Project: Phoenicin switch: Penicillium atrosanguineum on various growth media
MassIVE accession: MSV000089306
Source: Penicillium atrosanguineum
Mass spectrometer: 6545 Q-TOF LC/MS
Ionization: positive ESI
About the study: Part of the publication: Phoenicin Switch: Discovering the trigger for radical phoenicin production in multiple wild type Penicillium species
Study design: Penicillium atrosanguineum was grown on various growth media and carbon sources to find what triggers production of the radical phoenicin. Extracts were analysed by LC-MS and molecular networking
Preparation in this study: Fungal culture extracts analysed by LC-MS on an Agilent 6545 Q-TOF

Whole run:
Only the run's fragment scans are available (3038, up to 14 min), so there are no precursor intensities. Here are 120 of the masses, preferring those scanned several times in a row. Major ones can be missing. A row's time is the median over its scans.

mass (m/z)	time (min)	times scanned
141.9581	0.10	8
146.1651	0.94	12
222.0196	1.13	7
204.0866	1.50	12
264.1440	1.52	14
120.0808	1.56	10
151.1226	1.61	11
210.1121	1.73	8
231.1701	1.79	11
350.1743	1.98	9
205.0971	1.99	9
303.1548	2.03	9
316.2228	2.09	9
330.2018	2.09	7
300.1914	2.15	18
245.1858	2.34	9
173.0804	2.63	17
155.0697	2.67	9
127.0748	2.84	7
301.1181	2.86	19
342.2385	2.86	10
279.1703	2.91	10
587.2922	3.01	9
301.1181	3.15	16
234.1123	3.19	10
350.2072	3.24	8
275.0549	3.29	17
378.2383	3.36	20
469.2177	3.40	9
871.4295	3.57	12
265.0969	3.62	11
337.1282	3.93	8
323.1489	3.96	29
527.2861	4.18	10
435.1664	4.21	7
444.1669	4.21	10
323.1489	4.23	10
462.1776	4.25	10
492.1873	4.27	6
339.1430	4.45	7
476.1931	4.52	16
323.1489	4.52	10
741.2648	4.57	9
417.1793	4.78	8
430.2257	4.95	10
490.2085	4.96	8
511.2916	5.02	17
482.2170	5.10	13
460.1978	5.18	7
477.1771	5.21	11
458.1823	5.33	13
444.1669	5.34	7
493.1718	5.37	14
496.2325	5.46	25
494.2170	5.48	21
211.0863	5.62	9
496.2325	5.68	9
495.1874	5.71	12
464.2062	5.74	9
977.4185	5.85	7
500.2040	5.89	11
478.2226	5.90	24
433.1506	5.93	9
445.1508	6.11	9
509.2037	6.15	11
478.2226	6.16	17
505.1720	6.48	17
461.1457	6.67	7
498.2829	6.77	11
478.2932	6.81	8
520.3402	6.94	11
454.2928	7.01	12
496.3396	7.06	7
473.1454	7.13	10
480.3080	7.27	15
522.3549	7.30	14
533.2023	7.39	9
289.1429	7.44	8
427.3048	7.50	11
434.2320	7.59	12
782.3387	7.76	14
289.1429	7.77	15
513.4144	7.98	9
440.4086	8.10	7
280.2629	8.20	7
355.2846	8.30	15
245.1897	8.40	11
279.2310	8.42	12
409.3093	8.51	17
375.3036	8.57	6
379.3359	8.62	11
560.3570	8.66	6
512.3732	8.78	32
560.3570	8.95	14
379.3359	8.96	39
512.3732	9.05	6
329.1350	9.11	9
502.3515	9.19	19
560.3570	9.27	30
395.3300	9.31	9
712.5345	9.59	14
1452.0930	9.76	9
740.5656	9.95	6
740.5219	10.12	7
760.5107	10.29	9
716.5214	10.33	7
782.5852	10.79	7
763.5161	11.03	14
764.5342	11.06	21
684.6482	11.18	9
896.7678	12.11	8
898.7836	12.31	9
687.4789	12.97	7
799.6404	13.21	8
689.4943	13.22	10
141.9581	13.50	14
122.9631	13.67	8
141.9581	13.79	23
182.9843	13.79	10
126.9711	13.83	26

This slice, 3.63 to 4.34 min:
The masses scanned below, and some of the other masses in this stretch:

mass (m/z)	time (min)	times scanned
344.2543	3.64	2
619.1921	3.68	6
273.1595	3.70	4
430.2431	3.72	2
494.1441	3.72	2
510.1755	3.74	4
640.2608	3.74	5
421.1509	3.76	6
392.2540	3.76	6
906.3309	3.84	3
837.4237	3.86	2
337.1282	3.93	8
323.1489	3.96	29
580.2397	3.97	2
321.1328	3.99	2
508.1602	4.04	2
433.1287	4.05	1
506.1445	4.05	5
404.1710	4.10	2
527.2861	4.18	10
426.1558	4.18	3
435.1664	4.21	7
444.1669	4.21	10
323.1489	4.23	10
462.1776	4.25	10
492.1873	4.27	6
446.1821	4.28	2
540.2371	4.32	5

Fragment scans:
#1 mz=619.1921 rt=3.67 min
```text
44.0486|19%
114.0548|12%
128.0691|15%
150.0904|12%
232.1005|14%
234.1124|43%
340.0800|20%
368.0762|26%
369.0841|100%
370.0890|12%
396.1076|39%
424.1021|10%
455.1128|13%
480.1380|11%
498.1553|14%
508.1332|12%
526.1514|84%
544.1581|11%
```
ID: Ion C32H31N2O11+, likely [M+H]+ of C32H30N2O11; structure open. This scan alone may not settle the call. (p = 0.71).
Peaks: 44.0486: C2H6N+ | 114.0548: C5H8NO2+ | 150.0904: C9H12NO+ | 234.1124: C13H16NO3+ | 368.0762: C19H14NO7+ | 369.0841: C19H15NO7+• | 396.1076: C21H18NO7+ | 424.1021: C22H18NO8+ | 455.1128: C27H19O7+ | 480.1380: C21H24N2O11+• | 498.1553: C29H24NO7+ | 544.1581: C30H26NO9+

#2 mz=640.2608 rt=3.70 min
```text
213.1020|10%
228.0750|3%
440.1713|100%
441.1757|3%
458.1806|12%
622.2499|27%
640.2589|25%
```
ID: Neutral losses: H2O to 622.2499.

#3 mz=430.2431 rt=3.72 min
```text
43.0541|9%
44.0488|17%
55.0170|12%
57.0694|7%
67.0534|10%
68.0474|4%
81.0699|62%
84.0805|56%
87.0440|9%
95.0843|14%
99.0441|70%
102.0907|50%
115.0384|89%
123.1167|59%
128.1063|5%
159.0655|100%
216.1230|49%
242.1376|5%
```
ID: Likely COC(=O)CCC(=O)OCCN1C(C)(C)CC(OC(=O)CCC(=O)OC)CC1(C)C (C21H35NO8, [M+H]+). (p = 0.74).
Chance of each structure for C21H35NO8 [M+H]+: COC(=O)CCC(=O)OCCN1C(C)(C)CC(OC(=O)CCC(=O)OC)CC1(C)C 0.74 | other 0.26
Peaks: 43.0541: C3H7+ | 44.0488: C2H6N+ | 55.0170: C3H3O+ | 57.0694: C4H9+ | 67.0534: C5H7+ | 81.0699: C6H9+ | 84.0805: C5H10N+ tetrahydropyridinium (piperidine type) | 87.0440: C4H7O2+ (piece *CCC(=O)OC) | 99.0441: C5H7O2+ | 102.0907: C5H12NO+ | 115.0384: C5H7O3+ (piece *C(=O)CCC(=O)OC) | 123.1167: C9H15+ | 128.1063: C7H14NO+ | 159.0655: C7H11O4+ (piece *CCOC(=O)CCC(=O)OC) | 216.1230: C10H18NO4+ | 242.1376: C12H20NO4+

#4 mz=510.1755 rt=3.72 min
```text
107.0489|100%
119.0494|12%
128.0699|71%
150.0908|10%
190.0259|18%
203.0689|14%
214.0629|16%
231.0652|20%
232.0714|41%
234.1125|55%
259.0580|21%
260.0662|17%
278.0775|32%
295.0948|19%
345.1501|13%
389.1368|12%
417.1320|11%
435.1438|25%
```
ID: Neutral losses: C2H5NO2 to 435.1438. Fragments with one fitting formula: 150.0908 C9H12NO+, 107.0489 C7H7O+.

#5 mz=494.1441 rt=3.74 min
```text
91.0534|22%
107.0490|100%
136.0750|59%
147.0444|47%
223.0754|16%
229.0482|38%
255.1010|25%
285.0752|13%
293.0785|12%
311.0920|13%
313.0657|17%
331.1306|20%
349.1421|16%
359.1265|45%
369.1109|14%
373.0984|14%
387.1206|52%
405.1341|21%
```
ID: Ion formula probably C26H24NO9+. (p = 0.53).
Peaks: 91.0534: C7H7+ | 107.0490: C7H7O+ | 136.0750: C8H10NO+ | 147.0444: C9H7O2+ | 223.0754: C15H11O2+ | 255.1010: C16H15O3+ | 285.0752: C16H13O5+ | 311.0920: C18H15O5+ | 359.1265: C23H19O4+ | 369.1109: C24H17O4+ | 405.1341: C24H21O6+

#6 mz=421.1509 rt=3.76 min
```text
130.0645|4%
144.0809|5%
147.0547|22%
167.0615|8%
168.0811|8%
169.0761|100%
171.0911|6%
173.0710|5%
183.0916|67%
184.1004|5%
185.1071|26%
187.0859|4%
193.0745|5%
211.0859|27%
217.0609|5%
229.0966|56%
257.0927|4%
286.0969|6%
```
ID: Likely Fumigatoside F, CC1NC2N(C1=O)c1ccccc1C2(O)CC(C(=O)O)n1cnc2ccccc2c1=O (C22H20N4O5, [M+H]+). (p = 0.75).
Chance of each structure for C22H20N4O5 [M+H]+: Fumigatoside F, CC1NC2N(C1=O)c1ccccc1C2(O)CC(C(=O)O)n1cnc2ccccc2c1=O 0.75 | other 0.25
Peaks: 130.0645: C9H8N+ | 144.0809: C10H10N+ | 147.0547: C8H7N2O+ (piece *n1cnc2ccccc2c1=O) | 168.0811: C12H10N+ | 169.0761: C11H9N2+ | 171.0911: C11H11N2+ | 173.0710: C10H9N2O+ | 183.0916: C12H11N2+ | 185.1071: C12H13N2+ | 211.0859: C13H11N2O+ | 217.0609: C11H9N2O3+ (piece *CC(C(=O)O)n1cnc2ccccc2c1=O) | 229.0966: C13H13N2O2+ | 286.0969: C18H12N3O+

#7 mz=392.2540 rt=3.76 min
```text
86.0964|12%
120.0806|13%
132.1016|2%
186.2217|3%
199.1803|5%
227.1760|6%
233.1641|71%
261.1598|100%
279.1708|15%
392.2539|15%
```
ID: Tentatively Phe-Ile-Leu, CCC(C)C(NC(=O)C(N)Cc1ccccc1)C(=O)NC(CC(C)C)C(=O)O or a related isomer (C21H33N3O4, [M+H]+). (p = 0.53). Likely class: Polypeptides.
Peaks: 86.0964: C5H12N+ | 120.0806: C8H10N+ | 199.1803: C11H23N2O+ | 227.1760: C12H23N2O2+ | 233.1641: C14H21N2O+ | 261.1598: C15H21N2O2+ | 279.1708: C15H23N2O3+ | 392.2539: C21H34N3O4+ precursor

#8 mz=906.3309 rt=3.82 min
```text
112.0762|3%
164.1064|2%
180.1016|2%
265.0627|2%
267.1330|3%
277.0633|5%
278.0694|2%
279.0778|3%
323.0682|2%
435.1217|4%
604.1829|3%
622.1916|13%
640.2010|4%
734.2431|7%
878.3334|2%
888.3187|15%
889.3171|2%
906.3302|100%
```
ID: Neutral losses: H2O to 888.3187. Fragments with one fitting formula: 164.1064 C10H14NO+.

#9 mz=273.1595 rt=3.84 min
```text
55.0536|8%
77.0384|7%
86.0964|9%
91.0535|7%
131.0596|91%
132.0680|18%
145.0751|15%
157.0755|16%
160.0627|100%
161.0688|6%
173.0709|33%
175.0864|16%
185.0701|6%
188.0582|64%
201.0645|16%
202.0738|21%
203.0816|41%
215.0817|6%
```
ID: Ion formula probably C16H21N2O2+. (p = 0.68).
Peaks: 55.0536: C4H7+ | 77.0384: C6H5+ | 86.0964: C5H12N+ | 91.0535: C7H7+ | 131.0596: C8H7N2+ | 132.0680: C8H8N2+• | 145.0751: C9H9N2+ | 157.0755: C10H9N2+ | 160.0627: C9H8N2O+• | 173.0709: C10H9N2O+ | 175.0864: C10H11N2O+ | 185.0701: C11H9N2O+ | 188.0582: C10H8N2O2+• | 202.0738: C11H10N2O2+• | 203.0816: C11H11N2O2+ | 215.0817: C12H11N2O2+

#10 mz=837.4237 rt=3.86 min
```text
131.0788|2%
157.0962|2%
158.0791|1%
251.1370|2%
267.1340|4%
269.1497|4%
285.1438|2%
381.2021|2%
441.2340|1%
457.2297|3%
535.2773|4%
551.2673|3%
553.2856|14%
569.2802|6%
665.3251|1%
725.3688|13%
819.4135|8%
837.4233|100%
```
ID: Neutral losses: H2O to 819.4135.

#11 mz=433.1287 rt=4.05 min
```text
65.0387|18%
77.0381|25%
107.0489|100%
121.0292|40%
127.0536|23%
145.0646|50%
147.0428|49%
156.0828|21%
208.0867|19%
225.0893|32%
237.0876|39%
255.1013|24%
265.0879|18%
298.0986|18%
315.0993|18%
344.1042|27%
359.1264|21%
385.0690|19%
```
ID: Ion formula probably C25H21O7+. This scan alone may not settle the call.

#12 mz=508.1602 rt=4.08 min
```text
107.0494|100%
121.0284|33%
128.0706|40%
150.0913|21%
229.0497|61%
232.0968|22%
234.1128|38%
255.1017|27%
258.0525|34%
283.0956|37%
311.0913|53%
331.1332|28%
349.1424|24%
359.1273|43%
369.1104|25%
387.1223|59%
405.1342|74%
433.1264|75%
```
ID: Ion formula probably C27H26NO9+. (p = 0.54).
Peaks: 107.0494: C7H7O+ | 121.0284: C7H5O2+ | 128.0706: C6H10NO2+ | 150.0913: C9H12NO+ | 229.0497: C13H9O4+ | 232.0968: C13H14NO3+ | 234.1128: C13H16NO3+ | 255.1017: C16H15O3+ | 258.0525: C14H10O5+• | 283.0956: C17H15O4+ | 311.0913: C18H15O5+ | 331.1332: C22H19O3+ | 349.1424: C22H21O4+ | 359.1273: C23H19O4+ | 387.1223: C24H19O5+ | 405.1342: C24H21O6+

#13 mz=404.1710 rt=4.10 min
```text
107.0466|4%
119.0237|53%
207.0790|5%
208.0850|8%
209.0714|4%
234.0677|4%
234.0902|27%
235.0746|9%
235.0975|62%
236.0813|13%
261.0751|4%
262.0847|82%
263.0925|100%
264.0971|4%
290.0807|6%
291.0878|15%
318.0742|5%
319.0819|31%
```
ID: No annotation.

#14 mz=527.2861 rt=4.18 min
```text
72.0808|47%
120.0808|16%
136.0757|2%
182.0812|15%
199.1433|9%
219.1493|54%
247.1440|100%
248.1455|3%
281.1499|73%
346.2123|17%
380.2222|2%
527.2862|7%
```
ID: Tentatively Bilaid B, CC(C)C(NC(=O)C(N)Cc1ccccc1)C(=O)NC(C(=O)NC(Cc1ccc(O)cc1)C(=O)O)C(C)C or a related isomer (C28H38N4O6, [M+H]+). (p = 0.64). Likely class: Carboxylic acids and derivatives.
Peaks: 72.0808: C4H10N+ | 120.0808: C8H10N+ | 182.0812: C9H12NO3+ | 199.1433: C10H19N2O2+ | 219.1493: C13H19N2O+ | 247.1440: C14H19N2O2+ | 281.1499: C14H21N2O4+ | 346.2123: C19H28N3O3+ | 527.2862: C28H39N4O6+ precursor

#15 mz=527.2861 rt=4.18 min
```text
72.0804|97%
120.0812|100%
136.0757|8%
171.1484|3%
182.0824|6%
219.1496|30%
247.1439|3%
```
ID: Tentatively Val-Phe-Val-Tyr, CC(C)C(N)C(=O)NC(Cc1ccccc1)C(=O)NC(C(=O)NC(Cc1ccc(O)cc1)C(=O)O)C(C)C or a related isomer (C28H38N4O6, [M+H]+). (p = 0.52).
Peaks: 72.0804: C4H10N+ | 120.0812: C8H10N+ | 136.0757: C8H10NO+ | 219.1496: C13H19N2O+

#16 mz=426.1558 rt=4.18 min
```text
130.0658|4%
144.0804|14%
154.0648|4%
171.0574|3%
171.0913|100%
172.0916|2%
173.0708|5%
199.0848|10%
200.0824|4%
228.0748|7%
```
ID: Composition C24H20N5O3+; not identified further. (p = 1.00). Likely class: Diazanaphthalenes.
Peaks: 130.0658: C9H8N+ | 144.0804: C10H10N+ | 171.0913: C11H11N2+ | 173.0708: C10H9N2O+ | 199.0848: C10H9N5+• | 200.0824: C11H10N3O+

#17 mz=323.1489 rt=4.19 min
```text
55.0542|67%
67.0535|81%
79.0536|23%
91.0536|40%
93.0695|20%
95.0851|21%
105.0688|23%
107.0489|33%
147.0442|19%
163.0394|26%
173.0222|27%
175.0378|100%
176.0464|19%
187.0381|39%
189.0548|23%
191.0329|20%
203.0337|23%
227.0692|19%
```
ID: Likely metal adduct ion. (p = 0.61)

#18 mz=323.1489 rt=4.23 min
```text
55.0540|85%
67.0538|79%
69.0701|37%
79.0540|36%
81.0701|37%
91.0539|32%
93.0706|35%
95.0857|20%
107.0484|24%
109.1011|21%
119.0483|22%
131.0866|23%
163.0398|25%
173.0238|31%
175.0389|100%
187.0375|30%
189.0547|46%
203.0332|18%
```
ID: Likely metal adduct ion. (p = 0.61)

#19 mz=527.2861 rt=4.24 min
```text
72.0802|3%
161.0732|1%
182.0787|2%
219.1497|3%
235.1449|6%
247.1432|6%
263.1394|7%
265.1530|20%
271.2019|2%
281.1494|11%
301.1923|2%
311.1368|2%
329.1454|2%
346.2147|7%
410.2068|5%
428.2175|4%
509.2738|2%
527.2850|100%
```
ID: Ion C28H39N4O6+, likely [M+H]+ of C28H38N4O6; structure open. (p = 0.95).
Chance of each structure for C28H38N4O6 [M+H]+: CC(C)C(N)C(=O)NC(Cc1ccc(O)cc1)C(=O)NC(Cc1ccccc1)C(=O)NC(C(=O)O)C(C)C (in silico) 0.18 | other 0.82
Peaks: 72.0802: C4H10N+ | 219.1497: C13H19N2O+ | 235.1449: C13H19N2O2+ | 247.1432: C14H19N2O2+ | 263.1394: C14H19N2O3+ | 271.2019: C14H27N2O3+ | 281.1494: C14H21N2O4+ | 329.1454: C13H21N4O6+ | 410.2068: C23H28N3O4+ | 428.2175: C23H30N3O5+ | 527.2850: C28H39N4O6+ precursor

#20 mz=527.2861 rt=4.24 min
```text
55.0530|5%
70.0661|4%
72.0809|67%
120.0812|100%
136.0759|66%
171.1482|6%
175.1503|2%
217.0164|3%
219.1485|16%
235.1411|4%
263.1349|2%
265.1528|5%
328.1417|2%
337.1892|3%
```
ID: Tentatively Val-Phe-Val-Tyr, CC(C)C(N)C(=O)NC(Cc1ccccc1)C(=O)NC(C(=O)NC(Cc1ccc(O)cc1)C(=O)O)C(C)C or a related isomer (C28H38N4O6, [M+H]+). (p = 0.52).
Peaks: 72.0809: C4H10N+ | 120.0812: C8H10N+ | 136.0759: C8H10NO+ | 171.1482: C9H19N2O+ | 219.1485: C13H19N2O+

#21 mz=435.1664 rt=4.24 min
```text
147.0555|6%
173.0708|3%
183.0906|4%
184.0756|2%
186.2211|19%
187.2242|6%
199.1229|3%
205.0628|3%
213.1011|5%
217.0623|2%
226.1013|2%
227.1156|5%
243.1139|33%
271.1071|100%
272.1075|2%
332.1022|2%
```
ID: Likely Tryptoquivaline Q, CC1(C)NC2N(C1=O)c1ccccc1C2(O)CC(C(=O)O)n1cnc2ccccc2c1=O (C23H22N4O5, [M+H]+). (p = 0.76). Likely class: Diazanaphthalenes.
Chance of each structure for C23H22N4O5 [M+H]+: Tryptoquivaline Q, CC1(C)NC2N(C1=O)c1ccccc1C2(O)CC(C(=O)O)n1cnc2ccccc2c1=O 0.76 | other 0.24
Peaks: 147.0555: C8H7N2O+ (piece *n1cnc2ccccc2c1=O) | 183.0906: C12H11N2+ | 213.1011: C13H13N2O+ | 271.1071: C15H15N2O3+

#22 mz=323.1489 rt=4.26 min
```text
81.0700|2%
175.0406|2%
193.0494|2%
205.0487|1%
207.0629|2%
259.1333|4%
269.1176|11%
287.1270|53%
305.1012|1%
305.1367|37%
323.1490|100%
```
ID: Ion C17H23O6+, likely [M+H]+ of C17H22O6; structure open. (p = 0.87).
Peaks: 81.0700: C6H9+ | 259.1333: C16H19O3+ | 269.1176: C17H17O3+ | 287.1270: C17H19O4+ | 323.1490: C17H23O6+ precursor

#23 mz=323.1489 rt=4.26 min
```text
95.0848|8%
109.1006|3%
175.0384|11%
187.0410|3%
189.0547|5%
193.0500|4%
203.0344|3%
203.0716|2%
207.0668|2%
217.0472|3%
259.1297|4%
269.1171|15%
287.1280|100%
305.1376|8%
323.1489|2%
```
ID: Ion C17H23O6+, likely [M+H]+ of C17H22O6; structure open. (p = 0.92).
Peaks: 95.0848: C7H11+ | 175.0384: C10H7O3+ | 189.0547: C11H9O3+ | 193.0500: C10H9O4+ | 269.1171: C17H17O3+ | 287.1280: C17H19O4+ | 305.1376: C17H21O5+ | 323.1489: C17H23O6+ precursor

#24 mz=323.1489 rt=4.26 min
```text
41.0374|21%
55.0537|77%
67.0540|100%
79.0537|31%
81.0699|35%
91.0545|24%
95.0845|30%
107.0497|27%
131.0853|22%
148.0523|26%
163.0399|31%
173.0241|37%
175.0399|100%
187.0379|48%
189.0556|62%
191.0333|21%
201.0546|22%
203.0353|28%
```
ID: Likely metal adduct ion. (p = 0.61)

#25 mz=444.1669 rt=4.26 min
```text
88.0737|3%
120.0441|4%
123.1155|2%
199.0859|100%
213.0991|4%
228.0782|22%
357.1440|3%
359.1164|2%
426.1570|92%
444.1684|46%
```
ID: Ion C24H22N5O4+, likely [M+H]+ of C24H21N5O4; structure open. (p = 0.94). Likely class: Diazanaphthalenes.
Chance of each structure for C24H21N5O4 [M+H]+: BRD-K35234321-001-01-9, CC1C(=O)N2c3ccccc3C3(O)CC4C(=O)NC(C)(c5nc6ccccc6c(=O)n54)N1C23 0.40 | Fumiquinazoline, CC1NC2N(C1=O)c1ccccc1C21CC2C(=O)NC(C)(O1)c1nc3ccccc3c(=O)n12 0.04 | other 0.56
Peaks: 199.0859: C12H11N2O+ | 228.0782: C14H12O3+• | 426.1570: C24H20N5O3+ | 444.1684: C24H22N5O4+ precursor

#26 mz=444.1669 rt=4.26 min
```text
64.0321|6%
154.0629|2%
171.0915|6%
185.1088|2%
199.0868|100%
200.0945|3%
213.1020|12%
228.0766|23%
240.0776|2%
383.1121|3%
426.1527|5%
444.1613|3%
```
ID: Composition C24H22N5O4+; not identified further. (p = 1.00). Likely class: Diazanaphthalenes.
Peaks: 171.0915: C11H11N2+ | 199.0868: C12H11N2O+ | 213.1020: C13H13N2O+ | 228.0766: C12H10N3O2+ | 444.1613: C24H22N5O4+ precursor

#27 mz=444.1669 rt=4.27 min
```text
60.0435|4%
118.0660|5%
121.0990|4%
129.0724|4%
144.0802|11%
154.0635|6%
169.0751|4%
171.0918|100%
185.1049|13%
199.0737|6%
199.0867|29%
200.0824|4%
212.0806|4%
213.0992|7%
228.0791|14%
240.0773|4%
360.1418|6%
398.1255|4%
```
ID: Composition C24H22N5O4+; not identified further. (p = 1.00). Likely class: Diazanaphthalenes.
Peaks: 60.0435: C2H6NO+ | 118.0660: C8H8N+ | 144.0802: C10H10N+ | 171.0918: C11H11N2+ | 199.0867: C12H11N2O+ | 240.0773: C13H10N3O2+

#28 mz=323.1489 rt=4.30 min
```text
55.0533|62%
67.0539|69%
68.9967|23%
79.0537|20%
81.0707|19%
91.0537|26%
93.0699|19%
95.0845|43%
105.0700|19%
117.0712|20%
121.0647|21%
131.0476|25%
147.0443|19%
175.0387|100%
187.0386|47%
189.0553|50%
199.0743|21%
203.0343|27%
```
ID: Likely metal adduct ion. (p = 0.61)

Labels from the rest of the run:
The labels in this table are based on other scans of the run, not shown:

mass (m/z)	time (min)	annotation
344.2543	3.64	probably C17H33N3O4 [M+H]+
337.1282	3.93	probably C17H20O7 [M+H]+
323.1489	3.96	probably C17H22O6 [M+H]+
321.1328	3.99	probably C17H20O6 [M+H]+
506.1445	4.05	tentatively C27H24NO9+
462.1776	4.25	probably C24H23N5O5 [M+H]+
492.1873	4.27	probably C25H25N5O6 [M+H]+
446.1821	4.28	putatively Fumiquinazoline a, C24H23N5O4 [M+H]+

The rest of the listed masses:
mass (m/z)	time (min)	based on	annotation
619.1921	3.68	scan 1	probably C32H30N2O11 [M+H]+
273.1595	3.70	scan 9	tentatively C16H21N2O2+
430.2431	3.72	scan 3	likely COC(=O)CCC(=O)OCCN1C(C)(C)CC(OC(=O)CCC(=O)OC)CC1(C)C, C21H35NO8 [M+H]+, usually a lab contaminant
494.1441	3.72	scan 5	tentatively C26H24NO9+
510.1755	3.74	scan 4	not assigned
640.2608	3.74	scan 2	not assigned
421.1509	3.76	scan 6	likely Fumigatoside F, C22H20N4O5 [M+H]+
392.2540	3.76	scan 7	tentatively Phe-Ile-Leu or an isomer, C21H33N3O4 [M+H]+
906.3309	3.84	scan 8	not assigned
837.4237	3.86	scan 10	not assigned
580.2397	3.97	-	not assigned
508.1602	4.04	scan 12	tentatively C27H26NO9+
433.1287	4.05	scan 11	tentatively C25H21O7+
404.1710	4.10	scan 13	not assigned
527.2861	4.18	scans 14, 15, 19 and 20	tentatively Bilaid B or an isomer, C28H38N4O6 [M+H]+
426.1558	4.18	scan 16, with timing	probably [M+H-2H2O]+ of the molecule that gives 462.1776 (C24H23N5O5)
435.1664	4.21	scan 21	likely Tryptoquivaline Q, C23H22N4O5 [M+H]+
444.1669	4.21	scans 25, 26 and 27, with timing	probably [M+H-H2O]+ of the molecule that gives 462.1776 (C24H23N5O5)
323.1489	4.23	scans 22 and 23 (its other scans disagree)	probably C17H22O6 [M+H]+
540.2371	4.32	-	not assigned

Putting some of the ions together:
- At 4.25 min, 3 masses probably come from one molecule, C24H23N5O5: 462.1776 [M+H]+, 444.1669 [M+H-H2O]+ and 426.1558 [M+H-2H2O]+.